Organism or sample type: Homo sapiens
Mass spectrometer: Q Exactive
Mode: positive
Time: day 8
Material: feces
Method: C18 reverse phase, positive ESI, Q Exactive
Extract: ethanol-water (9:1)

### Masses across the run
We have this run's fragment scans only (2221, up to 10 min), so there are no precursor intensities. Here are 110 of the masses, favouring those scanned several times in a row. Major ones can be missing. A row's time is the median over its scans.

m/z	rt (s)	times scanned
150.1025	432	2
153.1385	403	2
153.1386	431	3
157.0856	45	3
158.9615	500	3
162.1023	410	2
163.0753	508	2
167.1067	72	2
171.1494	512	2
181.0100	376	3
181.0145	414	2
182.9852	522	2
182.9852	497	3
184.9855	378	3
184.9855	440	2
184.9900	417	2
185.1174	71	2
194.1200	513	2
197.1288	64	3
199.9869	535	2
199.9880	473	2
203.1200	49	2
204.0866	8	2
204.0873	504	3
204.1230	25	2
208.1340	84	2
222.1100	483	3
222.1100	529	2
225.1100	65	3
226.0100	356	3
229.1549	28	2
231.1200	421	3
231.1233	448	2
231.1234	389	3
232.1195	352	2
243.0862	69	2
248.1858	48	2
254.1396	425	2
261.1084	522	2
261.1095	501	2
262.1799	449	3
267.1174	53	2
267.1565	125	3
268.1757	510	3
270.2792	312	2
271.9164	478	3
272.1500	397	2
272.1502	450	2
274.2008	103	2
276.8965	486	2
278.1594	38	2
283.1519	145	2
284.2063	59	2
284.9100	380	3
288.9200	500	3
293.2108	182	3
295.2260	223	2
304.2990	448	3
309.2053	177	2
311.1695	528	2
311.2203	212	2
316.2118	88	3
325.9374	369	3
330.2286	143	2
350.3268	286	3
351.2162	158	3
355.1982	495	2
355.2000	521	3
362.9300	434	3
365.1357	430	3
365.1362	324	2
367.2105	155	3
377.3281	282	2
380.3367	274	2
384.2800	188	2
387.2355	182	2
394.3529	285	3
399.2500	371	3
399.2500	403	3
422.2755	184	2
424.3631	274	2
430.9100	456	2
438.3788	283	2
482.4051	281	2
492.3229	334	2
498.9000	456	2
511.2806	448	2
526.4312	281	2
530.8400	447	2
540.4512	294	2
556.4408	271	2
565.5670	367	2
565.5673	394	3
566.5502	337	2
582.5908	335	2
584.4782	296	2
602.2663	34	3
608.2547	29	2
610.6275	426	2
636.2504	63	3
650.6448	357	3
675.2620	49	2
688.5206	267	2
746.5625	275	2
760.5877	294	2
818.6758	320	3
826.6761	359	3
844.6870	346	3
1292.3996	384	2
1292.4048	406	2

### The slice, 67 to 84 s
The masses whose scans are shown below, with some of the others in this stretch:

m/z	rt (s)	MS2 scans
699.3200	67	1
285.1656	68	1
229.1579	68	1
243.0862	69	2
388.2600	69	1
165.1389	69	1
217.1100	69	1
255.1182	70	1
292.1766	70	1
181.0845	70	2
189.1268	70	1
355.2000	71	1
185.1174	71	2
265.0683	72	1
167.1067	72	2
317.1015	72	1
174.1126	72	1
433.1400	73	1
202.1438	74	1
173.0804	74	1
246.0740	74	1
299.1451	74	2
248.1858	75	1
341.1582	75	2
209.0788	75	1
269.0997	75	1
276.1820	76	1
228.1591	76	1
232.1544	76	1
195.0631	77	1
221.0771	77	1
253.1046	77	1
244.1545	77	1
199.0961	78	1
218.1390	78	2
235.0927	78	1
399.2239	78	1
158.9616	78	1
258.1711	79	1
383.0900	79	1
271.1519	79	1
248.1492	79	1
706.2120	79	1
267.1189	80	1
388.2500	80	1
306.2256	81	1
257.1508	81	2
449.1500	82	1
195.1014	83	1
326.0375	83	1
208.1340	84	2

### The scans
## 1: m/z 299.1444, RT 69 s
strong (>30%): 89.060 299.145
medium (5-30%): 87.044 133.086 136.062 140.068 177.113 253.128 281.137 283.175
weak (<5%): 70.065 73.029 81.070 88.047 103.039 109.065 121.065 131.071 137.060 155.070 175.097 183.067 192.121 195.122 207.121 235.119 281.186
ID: Small ions: 103.039 C4H7O3+, 89.060 C4H9O2+, 87.044 C4H7O2+. No formula scored well. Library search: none.

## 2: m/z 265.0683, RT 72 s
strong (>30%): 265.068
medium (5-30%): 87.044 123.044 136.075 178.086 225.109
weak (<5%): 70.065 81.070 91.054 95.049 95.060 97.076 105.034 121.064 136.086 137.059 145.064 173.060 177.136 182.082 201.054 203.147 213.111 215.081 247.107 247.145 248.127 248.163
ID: Small ions: 97.076 C5H9N2+, 95.060 C5H7N2+, 91.054 C7H7+, 87.044 C4H7O2+, 81.070 C6H9+, 70.065 C4H8N+. No formula scored well. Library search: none.

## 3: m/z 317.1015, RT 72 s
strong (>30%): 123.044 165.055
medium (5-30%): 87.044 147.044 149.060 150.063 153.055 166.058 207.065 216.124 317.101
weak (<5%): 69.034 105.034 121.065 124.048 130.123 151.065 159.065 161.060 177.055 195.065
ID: C17H17O6+; most likely C17H16O6 as [M+H]+. No structure assigned. (p = 0.83).
Peaks: 87.044 = C4H7O2+; 123.044 = C7H7O2+ (loss of C10H10O4); 147.044 = C9H7O2+ (loss of C8H10O4); 149.060 = C9H9O2+ (loss of C8H8O4); 153.055 = C8H9O3+ (loss of C9H8O3); 165.055 = C9H9O3+ (loss of C8H8O3); 207.065 = C11H11O4+ (loss of C6H6O2); 317.101 = C17H17O6+ precursor

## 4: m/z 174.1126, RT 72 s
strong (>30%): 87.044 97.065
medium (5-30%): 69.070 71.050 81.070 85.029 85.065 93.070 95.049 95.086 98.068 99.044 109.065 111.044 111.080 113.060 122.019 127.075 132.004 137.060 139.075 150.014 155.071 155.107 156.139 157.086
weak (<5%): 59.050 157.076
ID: C8H16NO3+; most likely C8H12O3 as [M+NH4]+. No structure assigned. (p = 0.96).
Peaks: 59.050 = C3H7O+ (loss of C5H9NO2); 69.070 = C5H9+ (loss of C3H7NO3); 71.050 = C4H7O+ (loss of C4H9NO2); 81.070 = C6H9+ (loss of C2H7NO3); 85.029 = C4H5O2+ (loss of C4H11NO); 85.065 = C5H9O+ (loss of C3H7NO2); 87.044 = C4H7O2+ (loss of C4H9NO); 93.070 = C7H9+; 95.049 = C6H7O+; 95.086 = C7H11+ (loss of CH5NO3); 97.065 = C6H9O+ (loss of C2H7NO2); 99.044 = C5H7O2+ (loss of C3H9NO); 109.065 = C7H9O+; 111.044 = C6H7O2+; 111.080 = C7H11O+ (loss of CH5NO2); 113.060 = C6H9O2+ (loss of C2H7NO); 127.075 = C7H11O2+ (loss of CH5NO); 139.075 = C8H11O2+ (loss of H2O + NH3); 157.086 = C8H13O3+ (loss of NH3)

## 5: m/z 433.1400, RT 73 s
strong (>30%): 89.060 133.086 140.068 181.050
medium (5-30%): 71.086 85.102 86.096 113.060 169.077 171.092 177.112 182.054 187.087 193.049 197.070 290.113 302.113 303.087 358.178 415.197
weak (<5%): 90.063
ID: Small ions: 89.060 C4H9O2+, 86.096 C5H12N+, 85.102 C6H13+, 71.086 C5H11+. No formula scored well. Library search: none.

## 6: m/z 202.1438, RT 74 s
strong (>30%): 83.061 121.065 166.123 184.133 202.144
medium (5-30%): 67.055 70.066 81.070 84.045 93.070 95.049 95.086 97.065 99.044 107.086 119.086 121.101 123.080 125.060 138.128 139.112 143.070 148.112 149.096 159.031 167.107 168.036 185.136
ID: The ion is C10H20NO3+. (p = 0.99).
Peaks: 67.055 = C5H7+ (loss of C5H13NO3); 70.066 = C4H8N+ (loss of C6H12O3); 81.070 = C6H9+ (loss of C4H11NO3); 84.045 = C4H6NO+ (loss of C6H14O2); 93.070 = C7H9+; 95.049 = C6H7O+; 95.086 = C7H11+ (loss of C3H9NO3); 97.065 = C6H9O+ (loss of C4H11NO2); 99.044 = C5H7O2+ (loss of C5H13NO); 107.086 = C8H11+; 119.086 = C9H11+; 121.065 = C8H9O+; 121.101 = C9H13+; 123.080 = C8H11O+; 125.060 = C7H9O2+; 138.128 = C9H16N+ (loss of CH2O2 + H2O); 139.112 = C9H15O+ (loss of CH5NO2); 143.070 = C7H11O3+ (loss of C3H9N); 148.112 = C10H14N+ (loss of 3 H2O); 149.096 = C10H13O+ (loss of 2 H2O + NH3); 166.123 = C10H16NO+ (loss of 2 H2O); 167.107 = C10H15O2+ (loss of H2O + NH3); 184.133 = C10H18NO2+ (loss of H2O); 202.144 = C10H20NO3+ precursor

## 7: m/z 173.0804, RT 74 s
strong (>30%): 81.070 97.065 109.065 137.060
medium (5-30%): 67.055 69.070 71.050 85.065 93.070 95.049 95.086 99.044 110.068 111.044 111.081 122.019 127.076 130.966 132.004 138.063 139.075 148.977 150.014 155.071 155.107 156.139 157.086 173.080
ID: The ion is C8H13O4+. (p = 0.99).
Peaks: 67.055 = C5H7+ (loss of C3H6O4); 69.070 = C5H9+ (loss of C3H4O4); 71.050 = C4H7O+ (loss of C4H6O3); 81.070 = C6H9+ (loss of C2H4O4); 85.065 = C5H9O+ (loss of C3H4O3); 93.070 = C7H9+ (loss of CH4O4); 95.049 = C6H7O+ (loss of C2H6O3); 95.086 = C7H11+ (loss of CH2O4); 97.065 = C6H9O+ (loss of C2H4O3); 99.044 = C5H7O2+ (loss of C3H6O2); 109.065 = C7H9O+ (loss of CH2O2 + H2O); 111.044 = C6H7O2+ (loss of C2H6O2); 111.081 = C7H11O+ (loss of CH2O3); 127.076 = C7H11O2+ (loss of CH2O2); 137.060 = C8H9O2+ (loss of 2 H2O); 155.071 = C8H11O3+ (loss of H2O); 173.080 = C8H13O4+ precursor

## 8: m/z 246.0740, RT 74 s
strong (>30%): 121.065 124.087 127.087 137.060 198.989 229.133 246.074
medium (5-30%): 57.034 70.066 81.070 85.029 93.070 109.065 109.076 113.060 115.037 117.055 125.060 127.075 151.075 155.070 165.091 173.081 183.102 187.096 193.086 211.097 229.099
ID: Tentative composition C11H13NNaO4+. (p = 0.72).
Possible structures for C11H13NO4 [M+Na]+ (probability): 35% Mephenoxalone, COc1ccccc1OCC1CNC(=O)O1; 9% 4-(4-methoxyanilino)-4-oxobutanoic acid, COc1ccc(NC(=O)CCC(=O)O)cc1; 56% other
Peaks: 57.034 = C3H5O+ (loss of C8H8NNaO3); 70.066 = C4H8N+ (loss of C7H5NaO4); 81.070 = C6H9+ (loss of C5H4NNaO4); 85.029 = C4H5O2+ (loss of C7H8NNaO2); 93.070 = C7H9+ (loss of C4H4NNaO4); 109.065 = C7H9O+ (loss of C4H4NNaO3); 113.060 = C6H9O2+ (loss of C5H4NNaO2); 115.037 = C3H8NaO3+ (loss of C8H5NO); 117.055 = C5H9O3+ (loss of C6H4NNaO); 121.065 = C8H9O+ (loss of C3H4NNaO3); 125.060 = C7H9O2+ (loss of C4H4NNaO2); 127.075 = C7H11O2+ (loss of C4H2NNaO2); 137.060 = C8H9O2+ (loss of C3H4NNaO2); 151.075 = C9H11O2+ (loss of C2H2NNaO2); 155.070 = C8H11O3+ (loss of C3H2NNaO); 165.091 = C10H13O2+ (loss of CNNaO2); 193.086 = C11H13O3+ (loss of NNaO); 246.074 = C11H13NNaO4+ precursor

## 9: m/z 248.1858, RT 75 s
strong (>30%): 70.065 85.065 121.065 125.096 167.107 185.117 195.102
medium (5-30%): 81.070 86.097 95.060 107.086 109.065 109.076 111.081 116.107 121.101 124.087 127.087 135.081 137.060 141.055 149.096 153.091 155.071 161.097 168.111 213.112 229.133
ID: Tentative composition C12H26NO4+. (p = 0.50).
Peaks: 81.070 = C6H9+; 85.065 = C5H9O+ (loss of C7H17NO3); 107.086 = C8H11+; 109.065 = C7H9O+; 111.081 = C7H11O+; 121.065 = C8H9O+; 121.101 = C9H13+; 125.096 = C8H13O+; 135.081 = C9H11O+; 149.096 = C10H13O+; 153.091 = C9H13O2+; 167.107 = C10H15O2+; 185.117 = C10H17O3+

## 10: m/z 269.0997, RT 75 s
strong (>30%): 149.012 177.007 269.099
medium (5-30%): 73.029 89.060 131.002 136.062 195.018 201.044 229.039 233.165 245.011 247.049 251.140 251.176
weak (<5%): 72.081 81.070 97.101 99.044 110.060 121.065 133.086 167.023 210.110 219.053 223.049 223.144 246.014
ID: Reads as calcium adduct ion (CaC11H21N2OS+). (p = 0.56)

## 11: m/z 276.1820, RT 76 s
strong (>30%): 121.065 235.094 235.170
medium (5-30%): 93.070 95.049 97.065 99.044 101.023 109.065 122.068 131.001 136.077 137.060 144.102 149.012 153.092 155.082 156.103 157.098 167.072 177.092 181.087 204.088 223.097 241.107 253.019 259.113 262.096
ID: Small ions: 156.103 C8H14NO2+, 101.023 C4H5O3+. No formula scored well. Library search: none.

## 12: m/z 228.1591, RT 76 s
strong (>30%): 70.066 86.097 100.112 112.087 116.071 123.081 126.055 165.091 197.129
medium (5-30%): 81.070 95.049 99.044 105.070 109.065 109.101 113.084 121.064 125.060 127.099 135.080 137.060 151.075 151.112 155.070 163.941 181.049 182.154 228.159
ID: The ion is C12H22NO3+. (p = 1.00).
Peaks: 81.070 = C6H9+ (loss of C6H13NO3); 95.049 = C6H7O+ (loss of C6H15NO2); 99.044 = C5H7O2+ (loss of C7H15NO); 105.070 = C8H9+; 109.065 = C7H9O+ (loss of C5H13NO2); 109.101 = C8H13+ (loss of C4H9NO3); 121.064 = C8H9O+; 123.081 = C8H11O+ (loss of C4H11NO2); 125.060 = C7H9O2+ (loss of C5H13NO); 135.080 = C9H11O+; 151.075 = C9H11O2+; 151.112 = C10H15O+ (loss of C2H7NO2); 155.070 = C8H11O3+ (loss of C4H11N); 165.091 = C10H13O2+; 182.154 = C11H20NO+ (loss of CH2O2); 228.159 = C12H22NO3+ precursor

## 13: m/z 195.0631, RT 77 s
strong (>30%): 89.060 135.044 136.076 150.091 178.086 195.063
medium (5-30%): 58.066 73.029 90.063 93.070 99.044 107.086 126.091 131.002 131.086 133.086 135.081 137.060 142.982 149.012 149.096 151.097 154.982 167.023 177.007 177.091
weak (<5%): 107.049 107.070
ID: Tentative composition C8H12NaO4+.

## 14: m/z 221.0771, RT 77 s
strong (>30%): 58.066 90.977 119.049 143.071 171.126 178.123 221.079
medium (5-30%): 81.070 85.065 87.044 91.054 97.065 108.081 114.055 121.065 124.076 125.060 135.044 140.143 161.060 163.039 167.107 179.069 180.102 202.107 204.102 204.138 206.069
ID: Tentative composition C10H14NaO4+. This scan alone may not settle the call.

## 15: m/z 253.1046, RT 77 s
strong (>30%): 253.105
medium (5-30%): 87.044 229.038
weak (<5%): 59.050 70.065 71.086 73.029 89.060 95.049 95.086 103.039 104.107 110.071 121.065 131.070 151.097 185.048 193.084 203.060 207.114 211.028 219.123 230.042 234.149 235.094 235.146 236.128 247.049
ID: C11H18NaO5+; most likely C11H18O5 as [M+Na]+. No structure assigned. This scan alone may not settle the call. (p = 0.90).
Peaks: 71.086 = C5H11+ (loss of C6H7NaO5); 73.029 = C3H5O2+ (loss of C8H13NaO3); 87.044 = C4H7O2+ (loss of C7H11NaO3); 89.060 = C4H9O2+ (loss of C7H9NaO3); 95.049 = C6H7O+ (loss of C5H11NaO4); 95.086 = C7H11+ (loss of C4H7NaO5); 103.039 = C4H7O3+ (loss of C7H11NaO2); 121.065 = C8H9O+; 131.070 = C6H11O3+ (loss of C5H7NaO2); 193.084 = C9H14NaO3+ (loss of C2H4O2); 235.094 = C11H16NaO4+ (loss of H2O); 253.105 = C11H18NaO5+ precursor

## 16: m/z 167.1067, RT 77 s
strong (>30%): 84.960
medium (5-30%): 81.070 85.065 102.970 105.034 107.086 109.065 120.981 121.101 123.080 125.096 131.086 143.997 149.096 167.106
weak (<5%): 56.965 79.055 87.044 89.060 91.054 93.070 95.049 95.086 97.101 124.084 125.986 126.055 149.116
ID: C10H15O2+; most likely C10H14O2 as [M+H]+. No structure assigned. Some main peaks are unassigned, so the spectrum may be mixed.

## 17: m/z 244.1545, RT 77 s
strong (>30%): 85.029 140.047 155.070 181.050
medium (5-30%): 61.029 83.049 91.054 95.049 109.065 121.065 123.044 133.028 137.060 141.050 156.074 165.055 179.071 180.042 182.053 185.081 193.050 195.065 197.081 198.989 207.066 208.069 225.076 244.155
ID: C12H22NO4+; most likely C12H18O4 as [M+NH4]+. No structure assigned. (p = 0.78).
Peaks: 61.029 = C2H5O2+ (loss of C10H17NO2); 83.049 = C5H7O+ (loss of C7H15NO3); 85.029 = C4H5O2+ (loss of C8H17NO2); 91.054 = C7H7+; 95.049 = C6H7O+ (loss of C6H15NO3); 109.065 = C7H9O+ (loss of C5H13NO3); 121.065 = C8H9O+; 123.044 = C7H7O2+; 133.028 = C8H5O2+; 140.047 = C7H8O3+•; 155.070 = C8H11O3+ (loss of C4H11NO); 185.081 = C9H13O4+ (loss of C3H9N); 244.155 = C12H22NO4+ precursor

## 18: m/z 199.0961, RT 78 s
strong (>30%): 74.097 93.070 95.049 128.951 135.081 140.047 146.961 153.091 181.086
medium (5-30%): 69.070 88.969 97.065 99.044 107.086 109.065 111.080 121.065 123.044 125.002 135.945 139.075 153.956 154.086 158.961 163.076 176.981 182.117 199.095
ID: Tentative composition C10H15O4+. (p = 0.59).
Peaks: 69.070 = C5H9+ (loss of C5H6O4); 93.070 = C7H9+ (loss of C3H6O4); 95.049 = C6H7O+ (loss of C4H8O3); 97.065 = C6H9O+ (loss of C4H6O3); 99.044 = C5H7O2+ (loss of C5H8O2); 107.086 = C8H11+ (loss of C2H4O4); 109.065 = C7H9O+ (loss of C3H6O3); 111.080 = C7H11O+ (loss of C3H4O3); 121.065 = C8H9O+ (loss of C2H6O3); 123.044 = C7H7O2+ (loss of C3H8O2); 135.081 = C9H11O+ (loss of CH2O2 + H2O); 139.075 = C8H11O2+ (loss of C2H4O2); 140.047 = C7H8O3+•; 153.091 = C9H13O2+ (loss of CH2O2); 163.076 = C10H11O2+ (loss of 2 H2O); 181.086 = C10H13O3+ (loss of H2O); 199.095 = C10H15O4+ precursor

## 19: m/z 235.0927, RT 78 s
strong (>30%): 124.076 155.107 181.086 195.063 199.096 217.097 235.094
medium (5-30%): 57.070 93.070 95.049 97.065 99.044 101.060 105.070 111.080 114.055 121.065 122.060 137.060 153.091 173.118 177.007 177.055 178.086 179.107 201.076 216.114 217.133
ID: Tentative composition C11H16NaO4+. (p = 0.63).
Peaks: 57.070 = C4H9+ (loss of C7H7NaO4); 93.070 = C7H9+ (loss of C4H7NaO4); 95.049 = C6H7O+ (loss of C5H9NaO3); 97.065 = C6H9O+ (loss of C5H7NaO3); 99.044 = C5H7O2+ (loss of C6H9NaO2); 101.060 = C5H9O2+ (loss of C6H7NaO2); 105.070 = C8H9+ (loss of C3H7NaO4); 111.080 = C7H11O+ (loss of C4H5NaO3); 121.065 = C8H9O+ (loss of C3H7NaO3); 137.060 = C8H9O2+ (loss of C3H7NaO2); 153.091 = C9H13O2+ (loss of C2H3NaO2); 155.107 = C9H15O2+ (loss of C2HNaO2); 181.086 = C10H13O3+ (loss of CH3NaO); 195.063 = C8H12NaO4+ (loss of C3H4); 199.096 = C10H15O4+ (loss of CHNa); 235.094 = C11H16NaO4+ precursor

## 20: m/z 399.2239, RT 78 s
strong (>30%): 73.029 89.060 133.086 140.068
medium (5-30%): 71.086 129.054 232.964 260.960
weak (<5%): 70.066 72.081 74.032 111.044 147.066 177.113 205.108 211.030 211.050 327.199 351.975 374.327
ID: C17H35O10+; most likely C17H34O10 as [M+H]+. No structure assigned. This scan alone may not settle the call. (p = 0.84).
Possible structures for C17H34O10 [M+H]+ (probability): 13% O=COCCOCCOCCOCCOCCOCCOCCOCCO (in silico); 12% O=C(O)CCOCCOCCOCCOCCOCCOCCOCCO; 75% other
Peaks: 71.086 = C5H11+; 73.029 = C3H5O2+; 89.060 = C4H9O2+; 129.054 = C6H9O3+; 133.086 = C6H13O3+; 147.066 = C6H11O4+

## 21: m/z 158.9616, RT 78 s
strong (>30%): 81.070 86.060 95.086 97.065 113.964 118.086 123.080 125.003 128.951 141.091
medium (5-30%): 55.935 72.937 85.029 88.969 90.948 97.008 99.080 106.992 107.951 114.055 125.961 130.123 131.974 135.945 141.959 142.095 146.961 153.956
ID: Likely salt cluster ion. (p = 0.95)

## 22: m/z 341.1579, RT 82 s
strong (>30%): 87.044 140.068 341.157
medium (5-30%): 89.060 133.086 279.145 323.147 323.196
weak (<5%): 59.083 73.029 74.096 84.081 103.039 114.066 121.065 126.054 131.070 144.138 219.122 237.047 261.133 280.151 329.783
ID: Losses from the precursor: H2O to 323.147. Small ions: 103.039 C4H7O3+, 89.060 C4H9O2+, 87.044 C4H7O2+, 73.029 C3H5O2+. No formula scored well. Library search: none.

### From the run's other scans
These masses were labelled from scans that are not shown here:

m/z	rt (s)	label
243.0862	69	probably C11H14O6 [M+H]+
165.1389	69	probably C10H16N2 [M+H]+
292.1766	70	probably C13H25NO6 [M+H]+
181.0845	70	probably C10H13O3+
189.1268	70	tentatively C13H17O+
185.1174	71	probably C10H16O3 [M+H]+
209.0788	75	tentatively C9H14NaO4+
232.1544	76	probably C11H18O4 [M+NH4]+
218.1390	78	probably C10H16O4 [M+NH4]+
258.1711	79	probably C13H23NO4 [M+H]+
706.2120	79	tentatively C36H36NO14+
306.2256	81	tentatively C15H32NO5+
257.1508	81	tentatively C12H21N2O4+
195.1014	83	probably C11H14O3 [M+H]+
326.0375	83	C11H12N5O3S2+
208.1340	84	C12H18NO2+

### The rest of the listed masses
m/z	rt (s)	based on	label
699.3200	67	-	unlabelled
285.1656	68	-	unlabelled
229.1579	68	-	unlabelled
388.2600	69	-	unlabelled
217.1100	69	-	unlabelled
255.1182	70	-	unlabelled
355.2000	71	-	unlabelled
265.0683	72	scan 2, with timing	probably [M+Na]+ of the molecule that gives 243.0862 (C11H14O6)
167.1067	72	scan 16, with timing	probably [M+H-H2O]+ of the molecule that gives 185.1174 (C10H16O3)
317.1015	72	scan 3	probably C17H16O6 [M+H]+
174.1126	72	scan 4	probably C8H12O3 [M+NH4]+
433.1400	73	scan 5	unlabelled
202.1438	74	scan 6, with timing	probably [M+NH4]+ of the molecule that gives 185.1174 (C10H16O3)
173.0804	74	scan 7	C8H13O4+
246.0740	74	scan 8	tentatively C11H13NNaO4+
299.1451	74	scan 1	unlabelled
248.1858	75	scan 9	tentatively C12H26NO4+
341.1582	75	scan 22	unlabelled
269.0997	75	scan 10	probably a calcium adduct ion
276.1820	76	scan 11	unlabelled
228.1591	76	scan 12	C12H22NO3+
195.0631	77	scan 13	tentatively C8H12NaO4+
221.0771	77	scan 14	tentatively C10H14NaO4+
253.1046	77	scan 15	probably C11H18O5 [M+Na]+
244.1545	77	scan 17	probably C12H18O4 [M+NH4]+
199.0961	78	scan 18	tentatively C10H15O4+
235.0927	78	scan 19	tentatively C11H16NaO4+
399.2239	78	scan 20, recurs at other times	probably C17H34O10 [M+H]+ (perhaps background, or a peak's tail)
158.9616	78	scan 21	probably a salt cluster ion
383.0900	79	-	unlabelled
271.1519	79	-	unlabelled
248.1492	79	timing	probably [M+NH4]+ of the molecule that gives 253.1046 (C11H18O5)
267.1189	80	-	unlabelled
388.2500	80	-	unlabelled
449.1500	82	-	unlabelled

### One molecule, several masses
- At 69 s, 2 masses probably come from one molecule, C11H14O6: 243.0862 [M+H]+ and 265.0683 [M+Na]+.
- At 71 s, 3 masses probably come from one molecule, C10H16O3: 185.1174 [M+H]+, 202.1438 [M+NH4]+ and 167.1067 [M+H-H2O]+.
- At 77 s, 2 masses probably come from one molecule, C11H18O5: 253.1046 [M+Na]+ and 248.1492 [M+NH4]+.